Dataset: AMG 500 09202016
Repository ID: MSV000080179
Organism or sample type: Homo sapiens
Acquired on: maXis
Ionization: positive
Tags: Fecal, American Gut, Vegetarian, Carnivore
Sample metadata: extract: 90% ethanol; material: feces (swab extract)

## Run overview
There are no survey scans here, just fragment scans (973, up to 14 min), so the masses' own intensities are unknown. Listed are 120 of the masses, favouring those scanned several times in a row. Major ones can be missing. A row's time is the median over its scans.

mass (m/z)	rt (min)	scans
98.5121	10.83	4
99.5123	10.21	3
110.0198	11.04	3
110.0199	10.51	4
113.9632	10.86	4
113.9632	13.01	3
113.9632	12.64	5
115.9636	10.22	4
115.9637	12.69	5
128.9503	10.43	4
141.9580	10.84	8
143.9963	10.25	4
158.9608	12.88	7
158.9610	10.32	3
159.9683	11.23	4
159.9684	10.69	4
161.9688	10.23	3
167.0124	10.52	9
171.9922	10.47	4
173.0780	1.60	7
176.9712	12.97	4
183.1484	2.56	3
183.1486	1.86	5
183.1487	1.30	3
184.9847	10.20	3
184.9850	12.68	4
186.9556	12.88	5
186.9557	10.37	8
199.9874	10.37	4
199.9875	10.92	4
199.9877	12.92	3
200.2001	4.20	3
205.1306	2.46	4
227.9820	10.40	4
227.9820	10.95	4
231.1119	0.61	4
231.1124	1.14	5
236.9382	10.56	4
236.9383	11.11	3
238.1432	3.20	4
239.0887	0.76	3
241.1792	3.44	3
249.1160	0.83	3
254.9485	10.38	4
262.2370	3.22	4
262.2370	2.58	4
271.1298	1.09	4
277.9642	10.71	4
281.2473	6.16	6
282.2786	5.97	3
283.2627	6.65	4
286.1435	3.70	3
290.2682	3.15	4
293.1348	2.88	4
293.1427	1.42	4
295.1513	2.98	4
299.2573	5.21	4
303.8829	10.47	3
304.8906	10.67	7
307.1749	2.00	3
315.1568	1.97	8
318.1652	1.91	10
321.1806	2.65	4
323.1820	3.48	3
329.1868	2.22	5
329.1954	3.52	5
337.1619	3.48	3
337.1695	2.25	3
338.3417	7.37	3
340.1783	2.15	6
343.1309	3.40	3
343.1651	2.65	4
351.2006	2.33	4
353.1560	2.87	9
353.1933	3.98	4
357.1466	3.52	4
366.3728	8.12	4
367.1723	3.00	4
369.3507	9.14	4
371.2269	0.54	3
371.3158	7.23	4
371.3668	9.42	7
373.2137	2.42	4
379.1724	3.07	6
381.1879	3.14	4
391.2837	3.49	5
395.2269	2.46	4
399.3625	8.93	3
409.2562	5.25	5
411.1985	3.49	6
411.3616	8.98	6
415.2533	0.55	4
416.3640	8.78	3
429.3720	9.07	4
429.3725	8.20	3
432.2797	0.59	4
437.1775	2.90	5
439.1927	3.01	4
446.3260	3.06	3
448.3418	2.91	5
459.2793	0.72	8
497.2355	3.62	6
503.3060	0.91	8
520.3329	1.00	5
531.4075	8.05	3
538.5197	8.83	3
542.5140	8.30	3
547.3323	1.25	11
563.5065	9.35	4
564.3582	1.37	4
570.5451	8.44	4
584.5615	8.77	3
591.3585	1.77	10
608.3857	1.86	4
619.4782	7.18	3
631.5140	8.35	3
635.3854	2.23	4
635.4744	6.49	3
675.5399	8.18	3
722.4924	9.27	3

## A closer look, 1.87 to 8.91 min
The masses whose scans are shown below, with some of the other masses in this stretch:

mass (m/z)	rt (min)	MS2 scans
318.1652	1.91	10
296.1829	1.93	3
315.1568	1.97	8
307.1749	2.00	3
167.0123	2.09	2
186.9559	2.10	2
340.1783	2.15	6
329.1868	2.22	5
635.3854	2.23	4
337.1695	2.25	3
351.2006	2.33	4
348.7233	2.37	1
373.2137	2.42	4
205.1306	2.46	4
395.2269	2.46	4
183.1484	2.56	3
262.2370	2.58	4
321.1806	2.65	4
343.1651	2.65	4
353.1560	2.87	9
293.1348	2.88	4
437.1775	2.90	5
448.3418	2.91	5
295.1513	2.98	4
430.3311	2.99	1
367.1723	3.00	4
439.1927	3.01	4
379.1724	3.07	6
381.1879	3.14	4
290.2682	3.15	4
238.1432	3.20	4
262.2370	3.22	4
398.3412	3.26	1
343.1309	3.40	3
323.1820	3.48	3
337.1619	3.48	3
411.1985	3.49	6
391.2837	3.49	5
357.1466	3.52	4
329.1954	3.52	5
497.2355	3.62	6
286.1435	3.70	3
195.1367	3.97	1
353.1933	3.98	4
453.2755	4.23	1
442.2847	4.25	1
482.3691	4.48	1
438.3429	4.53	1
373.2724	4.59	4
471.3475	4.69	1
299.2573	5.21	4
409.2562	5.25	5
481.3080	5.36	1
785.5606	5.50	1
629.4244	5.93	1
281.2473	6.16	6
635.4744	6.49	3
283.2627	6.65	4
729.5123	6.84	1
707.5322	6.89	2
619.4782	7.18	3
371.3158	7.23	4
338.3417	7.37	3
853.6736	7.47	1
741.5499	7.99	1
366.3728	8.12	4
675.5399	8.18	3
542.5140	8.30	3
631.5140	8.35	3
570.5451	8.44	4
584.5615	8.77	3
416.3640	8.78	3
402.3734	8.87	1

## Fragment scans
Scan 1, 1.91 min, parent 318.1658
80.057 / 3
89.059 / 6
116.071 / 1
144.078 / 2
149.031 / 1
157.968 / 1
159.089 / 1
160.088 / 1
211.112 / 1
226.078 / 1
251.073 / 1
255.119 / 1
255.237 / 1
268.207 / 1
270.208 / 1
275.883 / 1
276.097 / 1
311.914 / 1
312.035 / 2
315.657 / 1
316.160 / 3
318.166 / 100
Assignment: Low-mass fragments fit 116.071 C5H10NO2+, 89.059 C4H9O2+. Formula: undetermined. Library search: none.

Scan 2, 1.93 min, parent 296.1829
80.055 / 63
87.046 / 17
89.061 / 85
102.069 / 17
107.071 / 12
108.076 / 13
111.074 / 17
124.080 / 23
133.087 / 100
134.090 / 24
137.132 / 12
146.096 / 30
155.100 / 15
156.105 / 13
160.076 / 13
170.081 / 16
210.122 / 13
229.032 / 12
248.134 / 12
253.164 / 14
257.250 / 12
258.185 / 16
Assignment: Formula: undetermined. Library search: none.

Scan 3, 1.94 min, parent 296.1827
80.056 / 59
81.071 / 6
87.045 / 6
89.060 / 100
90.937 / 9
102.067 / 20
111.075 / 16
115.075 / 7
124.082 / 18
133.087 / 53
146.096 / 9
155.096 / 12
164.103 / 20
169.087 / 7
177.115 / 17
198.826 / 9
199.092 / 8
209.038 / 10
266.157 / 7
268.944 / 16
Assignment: Low-mass fragments fit 115.075 C6H11O2+, 89.060 C4H9O2+. Formula: undetermined. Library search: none.

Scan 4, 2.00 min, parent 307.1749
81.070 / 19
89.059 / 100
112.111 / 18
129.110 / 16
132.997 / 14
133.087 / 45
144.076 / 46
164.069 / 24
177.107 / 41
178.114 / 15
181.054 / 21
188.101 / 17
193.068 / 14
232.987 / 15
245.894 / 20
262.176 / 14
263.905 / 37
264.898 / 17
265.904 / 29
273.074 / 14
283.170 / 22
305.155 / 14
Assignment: Low-mass fragments fit 144.076 C5H10N3O2+, 89.059 C4H9O2+, 81.070 C6H9+. Formula: undetermined. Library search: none.

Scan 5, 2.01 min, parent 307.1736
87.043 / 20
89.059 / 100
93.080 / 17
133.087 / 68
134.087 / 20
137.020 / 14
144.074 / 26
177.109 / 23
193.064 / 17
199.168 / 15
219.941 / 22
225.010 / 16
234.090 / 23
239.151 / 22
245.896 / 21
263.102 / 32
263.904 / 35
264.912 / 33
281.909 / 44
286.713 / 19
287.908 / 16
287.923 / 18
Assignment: Low-mass fragments fit 89.059 C4H9O2+, 87.043 C4H7O2+. Formula: undetermined. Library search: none.

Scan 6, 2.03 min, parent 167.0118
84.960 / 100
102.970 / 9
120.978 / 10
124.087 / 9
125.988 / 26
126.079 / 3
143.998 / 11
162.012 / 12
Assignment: Likely manganese adduct ion: MnC6H10NO+.

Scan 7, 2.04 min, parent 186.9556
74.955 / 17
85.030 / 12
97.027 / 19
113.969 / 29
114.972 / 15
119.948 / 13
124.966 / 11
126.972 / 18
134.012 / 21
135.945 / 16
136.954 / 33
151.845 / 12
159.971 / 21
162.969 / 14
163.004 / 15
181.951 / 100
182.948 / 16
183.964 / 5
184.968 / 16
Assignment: Reads as inorganic or metal-containing ion.

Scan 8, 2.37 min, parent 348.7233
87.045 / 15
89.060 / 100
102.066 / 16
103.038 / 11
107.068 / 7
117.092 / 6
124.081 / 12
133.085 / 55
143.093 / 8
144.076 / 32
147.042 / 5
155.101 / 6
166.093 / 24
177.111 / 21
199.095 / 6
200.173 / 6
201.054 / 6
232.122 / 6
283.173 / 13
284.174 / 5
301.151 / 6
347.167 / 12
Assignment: Low-mass fragments fit 144.076 C5H10N3O2+, 102.066 C3H8N3O+, 89.060 C4H9O2+. Formula: undetermined. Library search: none.

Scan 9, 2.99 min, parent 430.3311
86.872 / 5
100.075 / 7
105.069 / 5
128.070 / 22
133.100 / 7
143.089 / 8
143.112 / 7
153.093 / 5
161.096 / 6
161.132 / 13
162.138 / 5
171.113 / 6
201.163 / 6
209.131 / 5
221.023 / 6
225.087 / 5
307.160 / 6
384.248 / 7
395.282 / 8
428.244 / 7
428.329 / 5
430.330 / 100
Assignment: Composition C27H44NO3+; not identified further.

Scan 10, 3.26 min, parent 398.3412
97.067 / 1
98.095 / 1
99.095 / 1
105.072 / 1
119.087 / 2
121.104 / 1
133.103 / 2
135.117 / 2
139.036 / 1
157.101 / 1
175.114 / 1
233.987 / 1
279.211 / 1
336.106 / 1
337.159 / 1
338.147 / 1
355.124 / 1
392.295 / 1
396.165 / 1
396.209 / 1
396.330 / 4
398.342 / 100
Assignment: Ion formula probably C27H44NO+.

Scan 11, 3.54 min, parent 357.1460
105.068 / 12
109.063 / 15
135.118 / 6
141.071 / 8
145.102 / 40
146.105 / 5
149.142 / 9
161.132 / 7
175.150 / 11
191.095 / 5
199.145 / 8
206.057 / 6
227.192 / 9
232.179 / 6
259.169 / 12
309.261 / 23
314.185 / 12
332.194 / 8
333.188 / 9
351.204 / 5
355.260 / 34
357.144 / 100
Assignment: Precursor loses H3PO4 to 259.169. Formula: undetermined. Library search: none.

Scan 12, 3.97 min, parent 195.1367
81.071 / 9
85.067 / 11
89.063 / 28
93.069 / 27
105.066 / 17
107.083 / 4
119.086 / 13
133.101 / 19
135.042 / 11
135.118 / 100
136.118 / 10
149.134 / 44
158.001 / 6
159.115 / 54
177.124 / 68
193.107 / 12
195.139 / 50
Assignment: Precursor loses 2 H2O to 159.115. Low-mass fragments fit 133.101 C10H13+, 119.086 C9H11+, 93.069 C7H9+. Formula: undetermined. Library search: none.

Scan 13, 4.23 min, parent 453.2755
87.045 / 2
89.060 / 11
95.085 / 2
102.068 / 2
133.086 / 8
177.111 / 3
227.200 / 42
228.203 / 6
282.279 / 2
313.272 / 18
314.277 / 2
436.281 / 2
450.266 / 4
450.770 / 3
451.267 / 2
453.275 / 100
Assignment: Low-mass fragments fit 133.086 C6H13O3+, 89.060 C4H9O2+. Ranked ion formulas (unconfirmed): C25H42O5P+, score 0.28. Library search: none.

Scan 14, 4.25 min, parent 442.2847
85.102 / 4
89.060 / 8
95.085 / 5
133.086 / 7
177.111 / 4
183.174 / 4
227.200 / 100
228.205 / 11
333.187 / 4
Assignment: Low-mass fragments fit 133.086 C6H13O3+, 95.085 C7H11+, 89.060 C4H9O2+. Formula: undetermined. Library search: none.

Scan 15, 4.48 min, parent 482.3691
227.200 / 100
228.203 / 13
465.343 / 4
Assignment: [M+NH4]+ of C24H48O8; probably CCCCCCCCCCCC(=O)OCCOCCOCCOCCOCCOCCO or a near isomer. Class: Fatty Acyls.
Annotated peaks: m/z 227.200 C14H27O2+

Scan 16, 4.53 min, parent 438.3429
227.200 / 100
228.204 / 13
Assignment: [M+NH4]+ of C22H44O7; probably CCCCCCCCCCCC(=O)OCCOCCOCCOCCOCCO or a near isomer. Class: Fatty Acyls.
Annotated peaks: m/z 227.200 C14H27O2+

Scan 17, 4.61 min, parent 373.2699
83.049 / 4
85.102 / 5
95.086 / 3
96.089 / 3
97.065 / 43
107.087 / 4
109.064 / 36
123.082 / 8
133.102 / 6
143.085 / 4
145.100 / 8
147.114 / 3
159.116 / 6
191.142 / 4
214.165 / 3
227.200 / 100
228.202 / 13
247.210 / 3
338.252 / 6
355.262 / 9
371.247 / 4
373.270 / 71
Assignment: Low-mass fragments fit 159.116 C12H15+, 133.102 C10H13+, 97.065 C6H9O+. Formula: undetermined. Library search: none.

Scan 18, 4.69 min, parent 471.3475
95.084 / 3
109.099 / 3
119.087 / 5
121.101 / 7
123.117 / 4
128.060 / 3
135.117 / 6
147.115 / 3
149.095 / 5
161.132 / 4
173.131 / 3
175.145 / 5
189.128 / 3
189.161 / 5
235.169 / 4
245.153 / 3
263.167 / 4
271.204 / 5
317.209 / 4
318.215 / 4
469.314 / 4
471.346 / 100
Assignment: Composition C30H47O4+; not identified further.

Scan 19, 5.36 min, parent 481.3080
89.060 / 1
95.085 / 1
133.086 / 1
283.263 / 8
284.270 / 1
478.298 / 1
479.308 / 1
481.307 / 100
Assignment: Low-mass fragments fit 133.086 C6H13O3+, 95.085 C7H11+, 89.060 C4H9O2+. Formula: undetermined. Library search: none.

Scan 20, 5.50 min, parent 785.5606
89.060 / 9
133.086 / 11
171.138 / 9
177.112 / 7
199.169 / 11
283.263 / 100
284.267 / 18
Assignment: Ion formula probably C40H81O14+.
Annotated peaks: m/z 89.060 C4H9O2+; m/z 133.086 C6H13O3+; m/z 171.138 C10H19O2+; m/z 177.112 C8H17O4+; m/z 199.169 C12H23O2+; m/z 283.263 C18H35O2+

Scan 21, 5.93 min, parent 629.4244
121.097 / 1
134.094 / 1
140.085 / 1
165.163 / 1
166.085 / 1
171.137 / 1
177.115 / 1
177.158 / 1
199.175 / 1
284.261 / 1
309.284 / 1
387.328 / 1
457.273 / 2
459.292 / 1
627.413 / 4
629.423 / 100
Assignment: Low-mass fragments fit 165.163 C12H21+, 121.097 C4H13N2O2+. Formula: undetermined. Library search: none.

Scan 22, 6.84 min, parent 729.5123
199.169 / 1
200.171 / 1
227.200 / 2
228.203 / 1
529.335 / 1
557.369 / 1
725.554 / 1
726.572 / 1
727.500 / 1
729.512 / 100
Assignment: Ion formula probably C38H74NaO11+. This ion alone may not settle the call.

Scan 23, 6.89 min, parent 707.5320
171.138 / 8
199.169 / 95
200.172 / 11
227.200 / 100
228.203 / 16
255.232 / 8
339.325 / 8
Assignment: [M+H]+ of C38H74O11; probably CCCCCCCCCCCC(=O)OCCOCCOCCOCCOCCOCCOCCOCCOC(=O)CCCCCCCCC or a near isomer. Class: Glycerolipids.
Annotated peaks: m/z 171.138 C10H19O2+; m/z 199.169 C12H23O2+; m/z 227.200 C14H27O2+; m/z 255.232 C16H31O2+; m/z 339.325 C22H43O2+

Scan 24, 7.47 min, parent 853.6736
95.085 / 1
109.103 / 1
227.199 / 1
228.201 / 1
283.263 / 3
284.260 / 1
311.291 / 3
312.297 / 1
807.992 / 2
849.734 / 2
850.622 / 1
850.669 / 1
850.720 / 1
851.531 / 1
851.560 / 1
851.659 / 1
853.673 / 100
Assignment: Composition C48H94NaO10+; not identified further. This ion alone may not settle the call.

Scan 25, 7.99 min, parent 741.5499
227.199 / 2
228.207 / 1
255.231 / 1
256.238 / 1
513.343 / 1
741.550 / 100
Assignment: Ion formula probably C40H78NaO10+.

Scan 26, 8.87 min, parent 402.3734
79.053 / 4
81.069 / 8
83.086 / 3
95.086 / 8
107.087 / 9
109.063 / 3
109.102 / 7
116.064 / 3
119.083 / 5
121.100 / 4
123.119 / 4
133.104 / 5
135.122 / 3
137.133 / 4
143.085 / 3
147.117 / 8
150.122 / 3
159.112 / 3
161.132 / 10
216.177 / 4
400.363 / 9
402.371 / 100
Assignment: Ion formula probably C27H48NO+. This scan alone may not settle the call.

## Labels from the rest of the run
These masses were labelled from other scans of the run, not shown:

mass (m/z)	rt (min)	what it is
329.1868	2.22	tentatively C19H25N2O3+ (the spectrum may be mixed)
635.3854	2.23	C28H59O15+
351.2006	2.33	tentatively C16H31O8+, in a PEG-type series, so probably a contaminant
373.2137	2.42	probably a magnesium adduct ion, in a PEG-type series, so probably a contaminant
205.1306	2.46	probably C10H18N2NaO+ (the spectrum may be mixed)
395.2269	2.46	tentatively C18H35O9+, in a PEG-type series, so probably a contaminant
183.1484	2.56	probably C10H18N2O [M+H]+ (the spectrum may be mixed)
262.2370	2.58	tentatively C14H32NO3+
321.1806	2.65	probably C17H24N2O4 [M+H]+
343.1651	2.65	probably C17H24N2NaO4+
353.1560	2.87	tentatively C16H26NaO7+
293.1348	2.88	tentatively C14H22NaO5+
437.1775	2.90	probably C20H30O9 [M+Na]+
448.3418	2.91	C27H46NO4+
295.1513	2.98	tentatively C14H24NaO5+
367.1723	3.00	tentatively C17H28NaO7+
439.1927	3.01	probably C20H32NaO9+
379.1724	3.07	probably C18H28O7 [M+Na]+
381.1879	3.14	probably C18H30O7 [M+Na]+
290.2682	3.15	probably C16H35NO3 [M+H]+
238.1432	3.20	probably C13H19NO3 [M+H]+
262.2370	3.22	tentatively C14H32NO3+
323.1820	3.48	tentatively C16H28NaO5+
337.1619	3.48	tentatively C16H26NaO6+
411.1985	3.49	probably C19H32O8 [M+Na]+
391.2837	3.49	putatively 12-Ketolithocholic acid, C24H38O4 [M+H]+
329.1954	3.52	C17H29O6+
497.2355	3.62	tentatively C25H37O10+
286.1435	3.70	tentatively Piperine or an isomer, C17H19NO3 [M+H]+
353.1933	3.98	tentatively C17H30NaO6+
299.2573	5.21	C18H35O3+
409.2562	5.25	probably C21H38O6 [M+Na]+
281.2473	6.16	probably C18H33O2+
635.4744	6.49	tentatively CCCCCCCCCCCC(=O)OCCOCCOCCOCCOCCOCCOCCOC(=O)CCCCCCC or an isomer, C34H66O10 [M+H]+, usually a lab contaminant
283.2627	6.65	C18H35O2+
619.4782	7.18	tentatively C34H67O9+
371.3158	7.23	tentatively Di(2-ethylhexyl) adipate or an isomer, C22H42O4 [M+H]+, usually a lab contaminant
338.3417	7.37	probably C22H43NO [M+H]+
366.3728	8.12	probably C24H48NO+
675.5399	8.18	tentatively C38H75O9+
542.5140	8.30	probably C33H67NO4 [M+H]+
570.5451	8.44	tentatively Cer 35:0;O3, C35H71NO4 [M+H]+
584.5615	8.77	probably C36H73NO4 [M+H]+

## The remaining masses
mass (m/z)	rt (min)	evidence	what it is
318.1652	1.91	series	probably a PEG-type polymer or detergent, one of a series 44.026 Da apart in neutral mass
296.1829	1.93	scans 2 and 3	unknown
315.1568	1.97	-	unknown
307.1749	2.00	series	probably a PEG-type polymer or detergent, one of a series 44.026 Da apart in neutral mass
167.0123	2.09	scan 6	probably a manganese adduct ion
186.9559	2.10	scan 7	probably an inorganic or metal-containing ion
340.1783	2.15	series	probably a PEG-type polymer or detergent, one of a series 44.026 Da apart in neutral mass
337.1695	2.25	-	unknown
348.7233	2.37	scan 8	unknown
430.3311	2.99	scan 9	probably C27H44NO3+
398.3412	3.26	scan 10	tentatively C27H44NO+
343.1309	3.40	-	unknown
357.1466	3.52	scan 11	unknown
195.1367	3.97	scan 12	unknown
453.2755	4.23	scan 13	unknown
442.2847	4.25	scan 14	unknown
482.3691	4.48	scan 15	likely CCCCCCCCCCCC(=O)OCCOCCOCCOCCOCCOCCO or an isomer, C24H48O8 [M+NH4]+, usually a lab contaminant
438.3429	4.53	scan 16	likely CCCCCCCCCCCC(=O)OCCOCCOCCOCCOCCO or an isomer, C22H44O7 [M+NH4]+, usually a lab contaminant
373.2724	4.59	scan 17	unknown
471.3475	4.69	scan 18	probably C30H47O4+
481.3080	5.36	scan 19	unknown
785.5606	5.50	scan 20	tentatively C40H81O14+
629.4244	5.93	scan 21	unknown
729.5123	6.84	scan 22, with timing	probably [M+Na]+ of the molecule that gives 707.5322 (C38H74O11), usually a lab contaminant
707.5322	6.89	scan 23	likely CCCCCCCCCCCC(=O)OCCOCCOCCOCCOCCOCCOCCOCCOC(=O)CCCCCCCCC or an isomer, C38H74O11 [M+H]+, usually a lab contaminant
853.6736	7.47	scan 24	probably C48H94NaO10+
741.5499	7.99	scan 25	tentatively C40H78NaO10+
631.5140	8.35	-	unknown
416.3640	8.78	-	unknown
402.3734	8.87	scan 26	tentatively C27H48NO+

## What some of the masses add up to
- At 6.89 min, 2 masses probably come from one molecule, likely CCCCCCCCCCCC(=O)OCCOCCOCCOCCOCCOCCOCCOCCOC(=O)CCCCCCCCC or an isomer (C38H74O11), usually a lab contaminant: 707.5322 [M+H]+ and 729.5123 [M+Na]+.